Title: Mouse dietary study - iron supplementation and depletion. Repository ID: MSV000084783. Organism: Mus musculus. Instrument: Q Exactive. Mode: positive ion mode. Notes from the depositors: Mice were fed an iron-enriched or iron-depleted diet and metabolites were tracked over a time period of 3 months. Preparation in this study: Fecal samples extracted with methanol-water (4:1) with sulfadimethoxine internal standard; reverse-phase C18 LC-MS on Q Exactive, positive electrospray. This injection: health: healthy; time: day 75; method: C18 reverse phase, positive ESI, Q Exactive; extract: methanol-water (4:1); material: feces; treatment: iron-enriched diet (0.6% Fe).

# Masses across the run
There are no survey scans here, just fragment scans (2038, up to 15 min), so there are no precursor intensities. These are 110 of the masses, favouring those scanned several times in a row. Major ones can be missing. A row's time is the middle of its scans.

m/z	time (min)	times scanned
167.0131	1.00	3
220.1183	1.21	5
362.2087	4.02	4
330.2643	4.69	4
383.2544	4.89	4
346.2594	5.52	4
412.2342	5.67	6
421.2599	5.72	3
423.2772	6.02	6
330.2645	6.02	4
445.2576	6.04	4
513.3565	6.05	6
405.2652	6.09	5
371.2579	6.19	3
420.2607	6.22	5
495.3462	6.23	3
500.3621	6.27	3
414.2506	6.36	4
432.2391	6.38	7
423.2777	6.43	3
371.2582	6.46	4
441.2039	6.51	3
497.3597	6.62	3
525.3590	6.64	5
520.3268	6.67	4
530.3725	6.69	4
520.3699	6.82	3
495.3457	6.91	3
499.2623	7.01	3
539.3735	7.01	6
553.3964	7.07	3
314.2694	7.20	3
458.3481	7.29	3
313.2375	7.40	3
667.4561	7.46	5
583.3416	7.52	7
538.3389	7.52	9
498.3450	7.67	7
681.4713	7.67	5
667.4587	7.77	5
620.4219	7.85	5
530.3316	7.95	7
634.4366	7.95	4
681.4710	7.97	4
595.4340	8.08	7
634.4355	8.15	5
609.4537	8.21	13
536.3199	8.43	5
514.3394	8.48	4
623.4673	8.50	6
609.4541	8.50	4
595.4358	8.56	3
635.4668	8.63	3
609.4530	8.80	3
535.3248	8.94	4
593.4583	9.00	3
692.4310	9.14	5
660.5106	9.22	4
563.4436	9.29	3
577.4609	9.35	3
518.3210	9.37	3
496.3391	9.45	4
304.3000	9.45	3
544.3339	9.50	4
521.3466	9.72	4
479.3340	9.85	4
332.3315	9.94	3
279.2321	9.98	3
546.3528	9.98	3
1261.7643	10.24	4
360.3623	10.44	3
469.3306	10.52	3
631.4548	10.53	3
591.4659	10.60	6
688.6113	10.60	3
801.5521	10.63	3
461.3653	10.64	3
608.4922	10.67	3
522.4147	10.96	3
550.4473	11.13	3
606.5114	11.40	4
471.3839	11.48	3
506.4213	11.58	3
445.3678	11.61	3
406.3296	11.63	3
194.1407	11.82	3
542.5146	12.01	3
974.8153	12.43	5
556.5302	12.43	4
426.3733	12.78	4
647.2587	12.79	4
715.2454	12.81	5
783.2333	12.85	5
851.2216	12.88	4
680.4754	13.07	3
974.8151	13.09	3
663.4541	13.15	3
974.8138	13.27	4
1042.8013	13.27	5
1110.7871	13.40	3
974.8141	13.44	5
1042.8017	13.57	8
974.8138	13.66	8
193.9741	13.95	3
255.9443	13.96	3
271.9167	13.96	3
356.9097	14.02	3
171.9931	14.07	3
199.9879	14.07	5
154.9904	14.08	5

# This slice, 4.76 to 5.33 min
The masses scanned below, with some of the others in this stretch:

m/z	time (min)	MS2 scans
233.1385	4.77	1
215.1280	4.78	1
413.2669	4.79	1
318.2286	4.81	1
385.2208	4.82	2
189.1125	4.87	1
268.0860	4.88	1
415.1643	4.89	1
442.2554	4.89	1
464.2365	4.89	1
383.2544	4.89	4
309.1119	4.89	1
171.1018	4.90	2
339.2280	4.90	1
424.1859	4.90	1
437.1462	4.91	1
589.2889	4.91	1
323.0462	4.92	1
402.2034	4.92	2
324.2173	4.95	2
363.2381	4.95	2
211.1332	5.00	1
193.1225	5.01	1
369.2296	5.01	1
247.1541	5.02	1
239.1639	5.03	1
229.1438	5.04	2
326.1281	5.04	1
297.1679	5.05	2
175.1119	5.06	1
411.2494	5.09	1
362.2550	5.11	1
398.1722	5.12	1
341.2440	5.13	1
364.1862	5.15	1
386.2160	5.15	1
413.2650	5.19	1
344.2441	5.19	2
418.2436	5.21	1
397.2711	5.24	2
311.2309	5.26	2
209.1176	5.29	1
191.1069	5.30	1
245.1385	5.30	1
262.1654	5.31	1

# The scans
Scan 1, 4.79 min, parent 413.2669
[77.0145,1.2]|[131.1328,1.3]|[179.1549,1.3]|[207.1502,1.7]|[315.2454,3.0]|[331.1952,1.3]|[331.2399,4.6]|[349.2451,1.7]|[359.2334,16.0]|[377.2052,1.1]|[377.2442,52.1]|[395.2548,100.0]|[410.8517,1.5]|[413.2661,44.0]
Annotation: Tentative formulas, best first: C21H37N2O6+, score 0.29. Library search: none.

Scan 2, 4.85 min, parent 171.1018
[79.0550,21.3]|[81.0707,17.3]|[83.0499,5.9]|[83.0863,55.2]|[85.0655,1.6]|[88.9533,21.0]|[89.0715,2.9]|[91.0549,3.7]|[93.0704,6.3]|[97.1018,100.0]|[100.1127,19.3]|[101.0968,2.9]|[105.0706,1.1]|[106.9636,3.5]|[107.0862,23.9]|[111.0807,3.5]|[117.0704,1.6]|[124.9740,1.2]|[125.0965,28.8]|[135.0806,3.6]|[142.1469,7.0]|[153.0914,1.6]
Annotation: The ion is C9H15O3+.
Peaks: 125.0965: C8H13O+ loss of CH2O2; 107.0862: C8H11+ loss of CH2O2 + H2O; 97.1018: C7H13+ loss of C2H2O3; 93.0704: C7H9+ loss of C2H6O3; 83.0863: C6H11+ loss of C3H4O3; 83.0499: C5H7O+ loss of C4H8O2; 81.0707: C6H9+ loss of C3H6O3; 79.0550: C6H7+ loss of C3H8O3

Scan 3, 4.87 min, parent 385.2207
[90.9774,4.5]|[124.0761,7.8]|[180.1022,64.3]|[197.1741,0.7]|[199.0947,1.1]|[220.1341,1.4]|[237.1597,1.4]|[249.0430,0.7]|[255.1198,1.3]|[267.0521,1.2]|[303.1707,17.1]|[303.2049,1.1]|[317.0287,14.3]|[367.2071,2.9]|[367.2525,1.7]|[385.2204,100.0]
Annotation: The ion is C18H34NaO7+. This ion alone may not settle the call.

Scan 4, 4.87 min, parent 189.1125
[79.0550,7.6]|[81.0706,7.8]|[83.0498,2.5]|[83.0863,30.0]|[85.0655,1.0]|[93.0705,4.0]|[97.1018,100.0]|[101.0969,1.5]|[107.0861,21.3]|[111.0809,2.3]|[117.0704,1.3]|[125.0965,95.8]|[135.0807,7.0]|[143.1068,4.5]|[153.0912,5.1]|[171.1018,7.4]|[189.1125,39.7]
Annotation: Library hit: Azelaic acid; C9H16O4; [M+H]+; O=C(O)CCCCCCCC(=O)O. Compound class: Fatty Acyls.
Peaks: 189.1125: precursor; 171.1018: C9H15O3+ loss of H2O; 153.0912: C9H13O2+ loss of 2 H2O; 143.1068: C8H15O2+ loss of CH2O2; 135.0807: C9H11O+ loss of 3 H2O; 125.0965: C8H13O+ loss of CH2O2 + H2O; 117.0704: C9H9+; 111.0809: C7H11O+ loss of C2H6O3; 107.0861: C8H11+; 101.0969: C6H13O+ loss of C3H4O3; 97.1018: C7H13+ loss of C2H4O4; 93.0705: C7H9+; 83.0863: C6H11+; 83.0498: C5H7O+; 81.0706: C6H9+; 79.0550: C6H7+

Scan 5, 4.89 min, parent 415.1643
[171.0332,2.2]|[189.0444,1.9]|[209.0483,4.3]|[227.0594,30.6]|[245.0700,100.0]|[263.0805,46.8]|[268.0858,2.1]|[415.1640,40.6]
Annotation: Tentative formulas, best first: C17H27N4O6S+, score 0.11. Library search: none.

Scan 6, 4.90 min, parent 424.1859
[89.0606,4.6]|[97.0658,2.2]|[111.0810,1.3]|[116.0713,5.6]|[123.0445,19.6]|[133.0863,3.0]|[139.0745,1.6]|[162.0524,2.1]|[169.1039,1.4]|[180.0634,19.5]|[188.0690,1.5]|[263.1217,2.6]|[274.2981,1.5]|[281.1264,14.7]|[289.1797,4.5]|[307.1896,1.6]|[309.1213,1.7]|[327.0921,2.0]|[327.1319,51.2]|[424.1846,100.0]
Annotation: Likely formula C21H27N3O5 ([M+Na]+, ion C21H27N3NaO5+).
Peaks: 424.1846: precursor; 327.1319: C16H20N2NaO4+ loss of C5H7NO; 281.1264: C15H18N2NaO2+; 180.0634: C7H11NNaO3+; 123.0445: C7H7O2+; 116.0713: C5H10NO2+; 97.0658: C6H9O+
Ranked candidates for C21H27N3O5 [M+Na]+: 0.21 CC(=O)N1CCCC1C(=O)NC(Cc1ccccc1)C(=O)N1CCCC1C(=O)O (in silico); 0.79 other

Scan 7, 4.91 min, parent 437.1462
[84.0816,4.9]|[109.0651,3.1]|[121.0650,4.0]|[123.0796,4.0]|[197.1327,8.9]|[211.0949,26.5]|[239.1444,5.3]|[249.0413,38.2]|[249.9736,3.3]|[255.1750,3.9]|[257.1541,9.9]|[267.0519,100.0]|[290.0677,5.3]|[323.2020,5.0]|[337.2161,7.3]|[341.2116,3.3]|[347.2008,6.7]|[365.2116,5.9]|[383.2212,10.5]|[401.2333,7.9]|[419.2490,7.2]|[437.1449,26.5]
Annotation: Tentative formulas, best first: C22H21N4O6+, score 0.19. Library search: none.

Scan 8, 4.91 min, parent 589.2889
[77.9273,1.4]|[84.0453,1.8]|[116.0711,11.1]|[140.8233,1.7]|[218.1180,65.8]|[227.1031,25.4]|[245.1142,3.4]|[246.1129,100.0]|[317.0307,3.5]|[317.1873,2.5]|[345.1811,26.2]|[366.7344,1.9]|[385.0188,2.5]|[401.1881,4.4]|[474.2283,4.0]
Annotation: Best ion formula, uncertain: C29H41N4O9+.
Peaks: 345.1811: C19H25N2O4+; 246.1129: C14H16NO3+; 227.1031: C10H15N2O4+; 218.1180: C13H16NO2+; 116.0711: C5H10NO2+

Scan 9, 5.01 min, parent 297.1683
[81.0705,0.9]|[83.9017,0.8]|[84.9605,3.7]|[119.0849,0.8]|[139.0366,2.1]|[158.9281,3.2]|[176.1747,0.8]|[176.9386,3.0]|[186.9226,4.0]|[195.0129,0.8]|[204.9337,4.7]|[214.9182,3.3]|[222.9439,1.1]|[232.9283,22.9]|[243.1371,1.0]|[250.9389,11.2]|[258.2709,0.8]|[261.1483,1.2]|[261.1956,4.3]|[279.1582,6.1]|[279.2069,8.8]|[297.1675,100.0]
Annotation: Reads as inorganic or metal-containing ion. A better scan would help confirm this.

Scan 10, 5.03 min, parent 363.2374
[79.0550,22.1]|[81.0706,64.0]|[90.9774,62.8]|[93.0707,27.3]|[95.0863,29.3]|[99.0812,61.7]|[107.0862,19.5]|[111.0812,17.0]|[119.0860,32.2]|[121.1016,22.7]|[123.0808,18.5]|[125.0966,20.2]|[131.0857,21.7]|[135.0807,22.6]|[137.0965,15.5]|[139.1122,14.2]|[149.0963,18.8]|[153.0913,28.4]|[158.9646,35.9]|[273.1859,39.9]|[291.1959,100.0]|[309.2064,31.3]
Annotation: Likely formula C18H34O7 ([M+H]+, ion C18H35O7+).
Peaks: 309.2064: C18H29O4+ loss of 3 H2O; 291.1959: C18H27O3+; 273.1859: C18H25O2+; 153.0913: C9H13O2+; 149.0963: C10H13O+; 139.1122: C9H15O+; 137.0965: C9H13O+; 135.0807: C9H11O+; 131.0857: C10H11+; 125.0966: C8H13O+; 123.0808: C8H11O+; 121.1016: C9H13+; 119.0860: C9H11+; 111.0812: C7H11O+; 107.0862: C8H11+; 99.0812: C6H11O+; 95.0863: C7H11+; 93.0707: C7H9+; 81.0706: C6H9+; 79.0550: C6H7+

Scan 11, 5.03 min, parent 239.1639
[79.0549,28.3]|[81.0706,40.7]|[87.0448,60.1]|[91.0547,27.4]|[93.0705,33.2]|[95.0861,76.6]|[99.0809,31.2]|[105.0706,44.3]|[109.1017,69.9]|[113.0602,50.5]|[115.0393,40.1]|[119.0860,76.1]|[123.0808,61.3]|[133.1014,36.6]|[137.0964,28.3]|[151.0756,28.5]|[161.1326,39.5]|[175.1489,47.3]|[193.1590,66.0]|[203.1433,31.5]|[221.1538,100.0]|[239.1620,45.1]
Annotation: The ion is C14H23O3+.
Peaks: 221.1538: C14H21O2+ loss of H2O; 203.1433: C14H19O+ loss of 2 H2O; 193.1590: C13H21O+ loss of CH2O2; 175.1489: C13H19+ loss of CH2O2 + H2O; 161.1326: C12H17+ loss of C2H6O3; 151.0756: C9H11O2+ loss of C5H12O; 137.0964: C9H13O+; 133.1014: C10H13+; 123.0808: C8H11O+; 119.0860: C9H11+; 115.0393: C5H7O3+; 113.0602: C6H9O2+; 109.1017: C8H13+; 105.0706: C8H9+; 99.0809: C6H11O+; 95.0861: C7H11+; 93.0705: C7H9+; 91.0547: C7H7+; 87.0448: C4H7O2+; 81.0706: C6H9+; 79.0549: C6H7+

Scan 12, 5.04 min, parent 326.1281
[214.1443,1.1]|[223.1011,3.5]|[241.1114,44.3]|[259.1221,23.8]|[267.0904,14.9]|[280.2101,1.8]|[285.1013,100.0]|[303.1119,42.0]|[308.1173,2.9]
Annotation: Reads as metal adduct ion.

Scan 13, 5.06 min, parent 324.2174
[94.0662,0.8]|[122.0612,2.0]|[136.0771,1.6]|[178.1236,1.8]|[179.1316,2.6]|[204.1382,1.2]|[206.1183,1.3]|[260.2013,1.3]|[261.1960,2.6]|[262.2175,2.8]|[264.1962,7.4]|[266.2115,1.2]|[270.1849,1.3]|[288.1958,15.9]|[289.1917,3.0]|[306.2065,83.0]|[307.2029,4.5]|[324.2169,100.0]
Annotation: Likely formula C18H29NO4 ([M+H]+, ion C18H30NO4+).
Peaks: 324.2169: precursor; 306.2065: C18H28NO3+ loss of H2O; 288.1958: C18H26NO2+ loss of 2 H2O; 264.1962: C16H26NO2+ loss of C2H4O2

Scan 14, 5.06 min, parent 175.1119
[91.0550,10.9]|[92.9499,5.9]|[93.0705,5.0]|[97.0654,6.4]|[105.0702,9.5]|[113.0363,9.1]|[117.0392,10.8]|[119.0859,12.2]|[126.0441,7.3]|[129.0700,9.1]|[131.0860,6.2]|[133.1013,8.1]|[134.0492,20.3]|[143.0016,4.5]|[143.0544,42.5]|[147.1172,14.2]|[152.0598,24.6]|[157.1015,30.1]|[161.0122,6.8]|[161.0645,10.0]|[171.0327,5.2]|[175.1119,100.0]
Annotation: Best ion formula, uncertain: C12H15O+. Possibly formed in the source.

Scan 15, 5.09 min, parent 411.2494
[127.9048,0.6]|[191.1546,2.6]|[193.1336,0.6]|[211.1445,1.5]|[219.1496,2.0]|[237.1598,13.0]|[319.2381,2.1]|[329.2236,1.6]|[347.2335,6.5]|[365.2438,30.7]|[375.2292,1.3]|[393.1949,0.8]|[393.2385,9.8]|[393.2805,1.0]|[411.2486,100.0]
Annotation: The ion is C21H35N2O6+. Class: Carboxylic acids and derivatives.
Peaks: 411.2486: precursor; 393.2385: C21H33N2O5+ loss of H2O; 375.2292: C21H31N2O4+ loss of 2 H2O; 365.2438: C20H33N2O4+ loss of CH2O2; 347.2335: C20H31N2O3+ loss of CH2O2 + H2O; 329.2236: C20H29N2O2+; 319.2381: C19H31N2O2+ loss of C2H4O4; 237.1598: C13H21N2O2+; 219.1496: C13H19N2O+; 211.1445: C11H19N2O2+; 191.1546: C12H19N2+

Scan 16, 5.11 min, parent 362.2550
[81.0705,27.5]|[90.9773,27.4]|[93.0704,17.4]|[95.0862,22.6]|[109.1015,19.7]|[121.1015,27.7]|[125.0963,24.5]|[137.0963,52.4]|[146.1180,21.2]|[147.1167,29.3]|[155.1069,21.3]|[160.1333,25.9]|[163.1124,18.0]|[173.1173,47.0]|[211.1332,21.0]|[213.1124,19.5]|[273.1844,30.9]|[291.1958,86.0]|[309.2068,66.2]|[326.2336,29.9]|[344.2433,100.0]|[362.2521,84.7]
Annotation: Neutral losses: 2 H2O to 326.2336. Tentative formulas, best first: C18H36NO6+, score 0.85. If right, neutral C18H35NO6, [M+H]+. Under C18H36NO6+: assigned ions: 344.2433 C18H34NO5+, 326.2336 C18H32NO4+, 309.2068 C18H29O4+, 291.1958 C18H27O3+, 173.1173 C9H17O3+, 163.1124 C11H15O+, 160.1333 C8H18NO2+, 155.1069 C9H15O2+, 147.1167 C11H15+, 146.1180 C7H16NO2+, 137.0963 C9H13O+, 125.0963 C8H13O+, 121.1015 C9H13+, 109.1015 C8H13+, 95.0862 C7H11+, 93.0704 C7H9+, 81.0705 C6H9+. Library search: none.

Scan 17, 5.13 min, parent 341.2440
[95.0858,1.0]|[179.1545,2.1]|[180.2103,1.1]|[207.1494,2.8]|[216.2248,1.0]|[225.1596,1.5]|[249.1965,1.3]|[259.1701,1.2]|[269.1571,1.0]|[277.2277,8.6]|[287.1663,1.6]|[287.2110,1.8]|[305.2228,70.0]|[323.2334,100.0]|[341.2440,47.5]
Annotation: The ion is C18H33N2O4+.
Peaks: 341.2440: precursor; 323.2334: C18H31N2O3+ loss of H2O; 305.2228: C18H29N2O2+ loss of 2 H2O; 277.2277: C17H29N2O+ loss of CH2O2 + H2O

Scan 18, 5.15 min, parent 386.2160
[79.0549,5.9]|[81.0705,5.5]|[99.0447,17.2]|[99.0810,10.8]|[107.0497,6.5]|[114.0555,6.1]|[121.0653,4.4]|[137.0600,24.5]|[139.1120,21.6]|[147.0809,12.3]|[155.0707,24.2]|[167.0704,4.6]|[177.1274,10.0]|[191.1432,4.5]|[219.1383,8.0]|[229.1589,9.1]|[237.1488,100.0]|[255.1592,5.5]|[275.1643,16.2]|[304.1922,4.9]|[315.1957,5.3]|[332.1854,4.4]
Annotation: The ion is C19H32NO7+.
Peaks: 332.1854: C19H26NO4+ loss of 3 H2O; 304.1922: C18H26NO3+; 275.1643: C17H23O3+; 255.1592: C14H23O4+; 237.1488: C14H21O3+; 229.1589: C16H21O+; 219.1383: C14H19O2+; 191.1432: C13H19O+; 177.1274: C12H17O+; 167.0704: C9H11O3+; 155.0707: C8H11O3+; 147.0809: C10H11O+; 139.1120: C9H15O+; 137.0600: C8H9O2+; 121.0653: C8H9O+; 114.0555: C5H8NO2+; 107.0497: C7H7O+; 99.0810: C6H11O+; 99.0447: C5H7O2+; 81.0705: C6H9+; 79.0549: C6H7+

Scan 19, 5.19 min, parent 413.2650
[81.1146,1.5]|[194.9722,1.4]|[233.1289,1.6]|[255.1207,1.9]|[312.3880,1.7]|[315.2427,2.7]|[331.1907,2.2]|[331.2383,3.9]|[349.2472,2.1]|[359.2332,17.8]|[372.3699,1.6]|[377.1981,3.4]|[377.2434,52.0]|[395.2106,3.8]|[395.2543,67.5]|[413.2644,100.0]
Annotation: Formula C21H36N2O6 ([M+H]+), rings plus double bonds: 5. No structure assigned.
Peaks: 413.2644: precursor; 395.2543: C21H35N2O5+ loss of H2O; 377.2434: C21H33N2O4+ loss of 2 H2O; 359.2332: C21H31N2O3+ loss of 3 H2O; 331.2383: C20H31N2O2+

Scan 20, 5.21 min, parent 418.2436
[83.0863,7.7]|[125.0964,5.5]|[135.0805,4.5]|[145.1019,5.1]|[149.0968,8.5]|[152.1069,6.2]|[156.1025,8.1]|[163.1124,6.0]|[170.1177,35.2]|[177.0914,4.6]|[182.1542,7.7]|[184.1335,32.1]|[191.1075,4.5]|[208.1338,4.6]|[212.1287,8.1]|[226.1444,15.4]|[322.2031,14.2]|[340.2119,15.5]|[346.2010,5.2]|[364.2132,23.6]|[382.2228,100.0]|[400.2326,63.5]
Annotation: Likely formula C20H35NO8 ([M+H]+, ion C20H36NO8+).
Peaks: 400.2326: C20H34NO7+ loss of H2O; 382.2228: C20H32NO6+ loss of 2 H2O; 364.2132: C20H30NO5+ loss of 3 H2O; 346.2010: C20H28NO4+; 340.2119: C18H30NO5+ loss of C2H6O3; 322.2031: C18H28NO4+; 226.1444: C12H20NO3+; 212.1287: C11H18NO3+; 208.1338: C12H18NO2+; 191.1075: C12H15O2+; 184.1335: C10H18NO2+; 182.1542: C11H20NO+; 177.0914: C11H13O2+; 170.1177: C9H16NO2+; 163.1124: C11H15O+; 156.1025: C8H14NO2+; 152.1069: C9H14NO+; 149.0968: C10H13O+; 145.1019: C11H13+; 135.0805: C9H11O+; 125.0964: C8H13O+; 83.0863: C6H11+

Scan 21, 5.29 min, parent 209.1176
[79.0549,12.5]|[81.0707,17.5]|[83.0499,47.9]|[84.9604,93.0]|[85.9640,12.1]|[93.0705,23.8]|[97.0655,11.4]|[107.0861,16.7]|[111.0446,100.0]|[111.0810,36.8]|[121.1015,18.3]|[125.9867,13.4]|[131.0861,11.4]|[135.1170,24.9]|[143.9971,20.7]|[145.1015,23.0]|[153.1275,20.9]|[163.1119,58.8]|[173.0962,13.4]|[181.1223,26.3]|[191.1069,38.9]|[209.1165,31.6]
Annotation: The ion is C12H17O3+. Possibly formed in the source.
Peaks: 209.1165: precursor; 191.1069: C12H15O2+ loss of H2O; 181.1223: C11H17O2+ loss of CO; 173.0962: C12H13O+ loss of 2 H2O; 163.1119: C11H15O+ loss of CH2O2; 153.1275: C10H17O+ loss of C2O2; 145.1015: C11H13+ loss of CH2O2 + H2O; 135.1170: C10H15+ loss of C2H2O3; 131.0861: C10H11+ loss of C2H6O3; 121.1015: C9H13+ loss of C3H4O3; 111.0810: C7H11O+ loss of C5H6O2; 111.0446: C6H7O2+ loss of C6H10O; 107.0861: C8H11+; 97.0655: C6H9O+; 93.0705: C7H9+; 83.0499: C5H7O+; 81.0707: C6H9+; 79.0549: C6H7+

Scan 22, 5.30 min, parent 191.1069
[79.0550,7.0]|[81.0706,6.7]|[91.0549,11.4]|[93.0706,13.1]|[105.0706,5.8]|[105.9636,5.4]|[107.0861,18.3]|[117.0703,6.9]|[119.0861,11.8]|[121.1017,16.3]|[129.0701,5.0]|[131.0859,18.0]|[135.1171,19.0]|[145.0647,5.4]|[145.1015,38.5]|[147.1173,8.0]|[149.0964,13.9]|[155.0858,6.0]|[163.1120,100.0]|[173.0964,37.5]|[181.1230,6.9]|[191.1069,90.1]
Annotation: The ion is C12H15O2+. Possibly formed in the source.
Peaks: 191.1069: precursor; 173.0964: C12H13O+ loss of H2O; 163.1120: C11H15O+ loss of CO; 155.0858: C12H11+ loss of 2 H2O; 149.0964: C10H13O+ loss of C2H2O; 147.1173: C11H15+ loss of CO2; 145.1015: C11H13+ loss of CH2O2; 145.0647: C10H9O+ loss of C2H6O; 135.1171: C10H15+ loss of C2O2; 131.0859: C10H11+ loss of C2H4O2; 129.0701: C10H9+ loss of C2H6O2; 121.1017: C9H13+ loss of C3H2O2; 119.0861: C9H11+ loss of C3H4O2; 117.0703: C9H9+ loss of C3H6O2; 107.0861: C8H11+ loss of C4H4O2; 105.0706: C8H9+ loss of C4H6O2; 93.0706: C7H9+ loss of C5H6O2; 91.0549: C7H7+; 81.0706: C6H9+; 79.0550: C6H7+

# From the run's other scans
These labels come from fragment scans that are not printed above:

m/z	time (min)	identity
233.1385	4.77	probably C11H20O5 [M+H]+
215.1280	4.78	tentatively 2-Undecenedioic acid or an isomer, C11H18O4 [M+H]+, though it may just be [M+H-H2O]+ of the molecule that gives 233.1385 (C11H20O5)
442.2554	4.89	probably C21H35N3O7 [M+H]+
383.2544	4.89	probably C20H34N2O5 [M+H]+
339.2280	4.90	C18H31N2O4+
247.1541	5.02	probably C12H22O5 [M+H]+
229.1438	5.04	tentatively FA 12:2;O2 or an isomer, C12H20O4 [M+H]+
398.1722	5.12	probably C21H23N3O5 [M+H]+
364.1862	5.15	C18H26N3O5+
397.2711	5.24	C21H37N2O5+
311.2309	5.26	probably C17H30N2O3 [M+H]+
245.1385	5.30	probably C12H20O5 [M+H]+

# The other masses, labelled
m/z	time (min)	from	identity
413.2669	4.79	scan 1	unknown
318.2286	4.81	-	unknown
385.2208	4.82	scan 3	probably C18H34NaO7+
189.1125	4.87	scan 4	putatively Azelaic acid, C9H16O4 [M+H]+
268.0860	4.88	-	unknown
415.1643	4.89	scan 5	unknown
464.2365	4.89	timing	probably [M+Na]+ of the molecule that gives 442.2554 (C21H35N3O7)
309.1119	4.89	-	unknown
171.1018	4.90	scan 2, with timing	probably [M+H-H2O]+ of the molecule that gives 189.1125 (putatively Azelaic acid)
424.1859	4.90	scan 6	probably C21H27N3O5 [M+Na]+
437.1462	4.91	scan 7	unknown
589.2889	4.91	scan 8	tentatively C29H41N4O9+
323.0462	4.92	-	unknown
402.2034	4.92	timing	probably [M+H]+ of the molecule that gives 424.1859 (C21H27N3O5)
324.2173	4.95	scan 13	probably C18H29NO4 [M+H]+
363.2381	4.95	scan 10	probably C18H34O7 [M+H]+
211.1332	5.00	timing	probably [M+H-H2O]+ of the molecule that gives 229.1438 (tentatively FA 12:2;O2 or an isomer)
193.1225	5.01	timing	probably [M+H-2H2O]+ of the molecule that gives 229.1438 (tentatively FA 12:2;O2 or an isomer)
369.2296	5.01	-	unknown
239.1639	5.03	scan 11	C14H23O3+
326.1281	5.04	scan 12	probably a metal adduct ion
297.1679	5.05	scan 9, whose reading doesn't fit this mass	unknown
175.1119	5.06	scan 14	tentatively C12H15O+
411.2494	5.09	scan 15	C21H35N2O6+
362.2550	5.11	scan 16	unknown
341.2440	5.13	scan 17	C18H33N2O4+
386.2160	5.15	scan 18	C19H32NO7+
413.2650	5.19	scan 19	probably C21H36N2O6 [M+H]+
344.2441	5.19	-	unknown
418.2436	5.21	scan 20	probably C20H35NO8 [M+H]+
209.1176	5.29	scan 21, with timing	probably [M+H-2H2O]+ of the molecule that gives 245.1385 (C12H20O5)
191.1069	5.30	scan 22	C12H15O2+
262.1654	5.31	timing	probably [M+NH4]+ of the molecule that gives 245.1385 (C12H20O5)

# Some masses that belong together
- At 4.87 min, 2 masses probably come from one molecule, putatively Azelaic acid (C9H16O4): 189.1125 [M+H]+ and 171.1018 [M+H-H2O]+.
- At 4.89 min, 2 masses probably come from one molecule, C21H35N3O7: 442.2554 [M+H]+ and 464.2365 [M+Na]+.
- At 4.90 min, 2 masses probably come from one molecule, C21H27N3O5: 424.1859 [M+Na]+ and 402.2034 [M+H]+.
- At 5.04 min, 3 masses probably come from one molecule, tentatively FA 12:2;O2 or an isomer (C12H20O4): 229.1438 [M+H]+, 211.1332 [M+H-H2O]+ and 193.1225 [M+H-2H2O]+.
- At 5.30 min, 3 masses probably come from one molecule, C12H20O5: 245.1385 [M+H]+, 262.1654 [M+NH4]+ and 209.1176 [M+H-2H2O]+.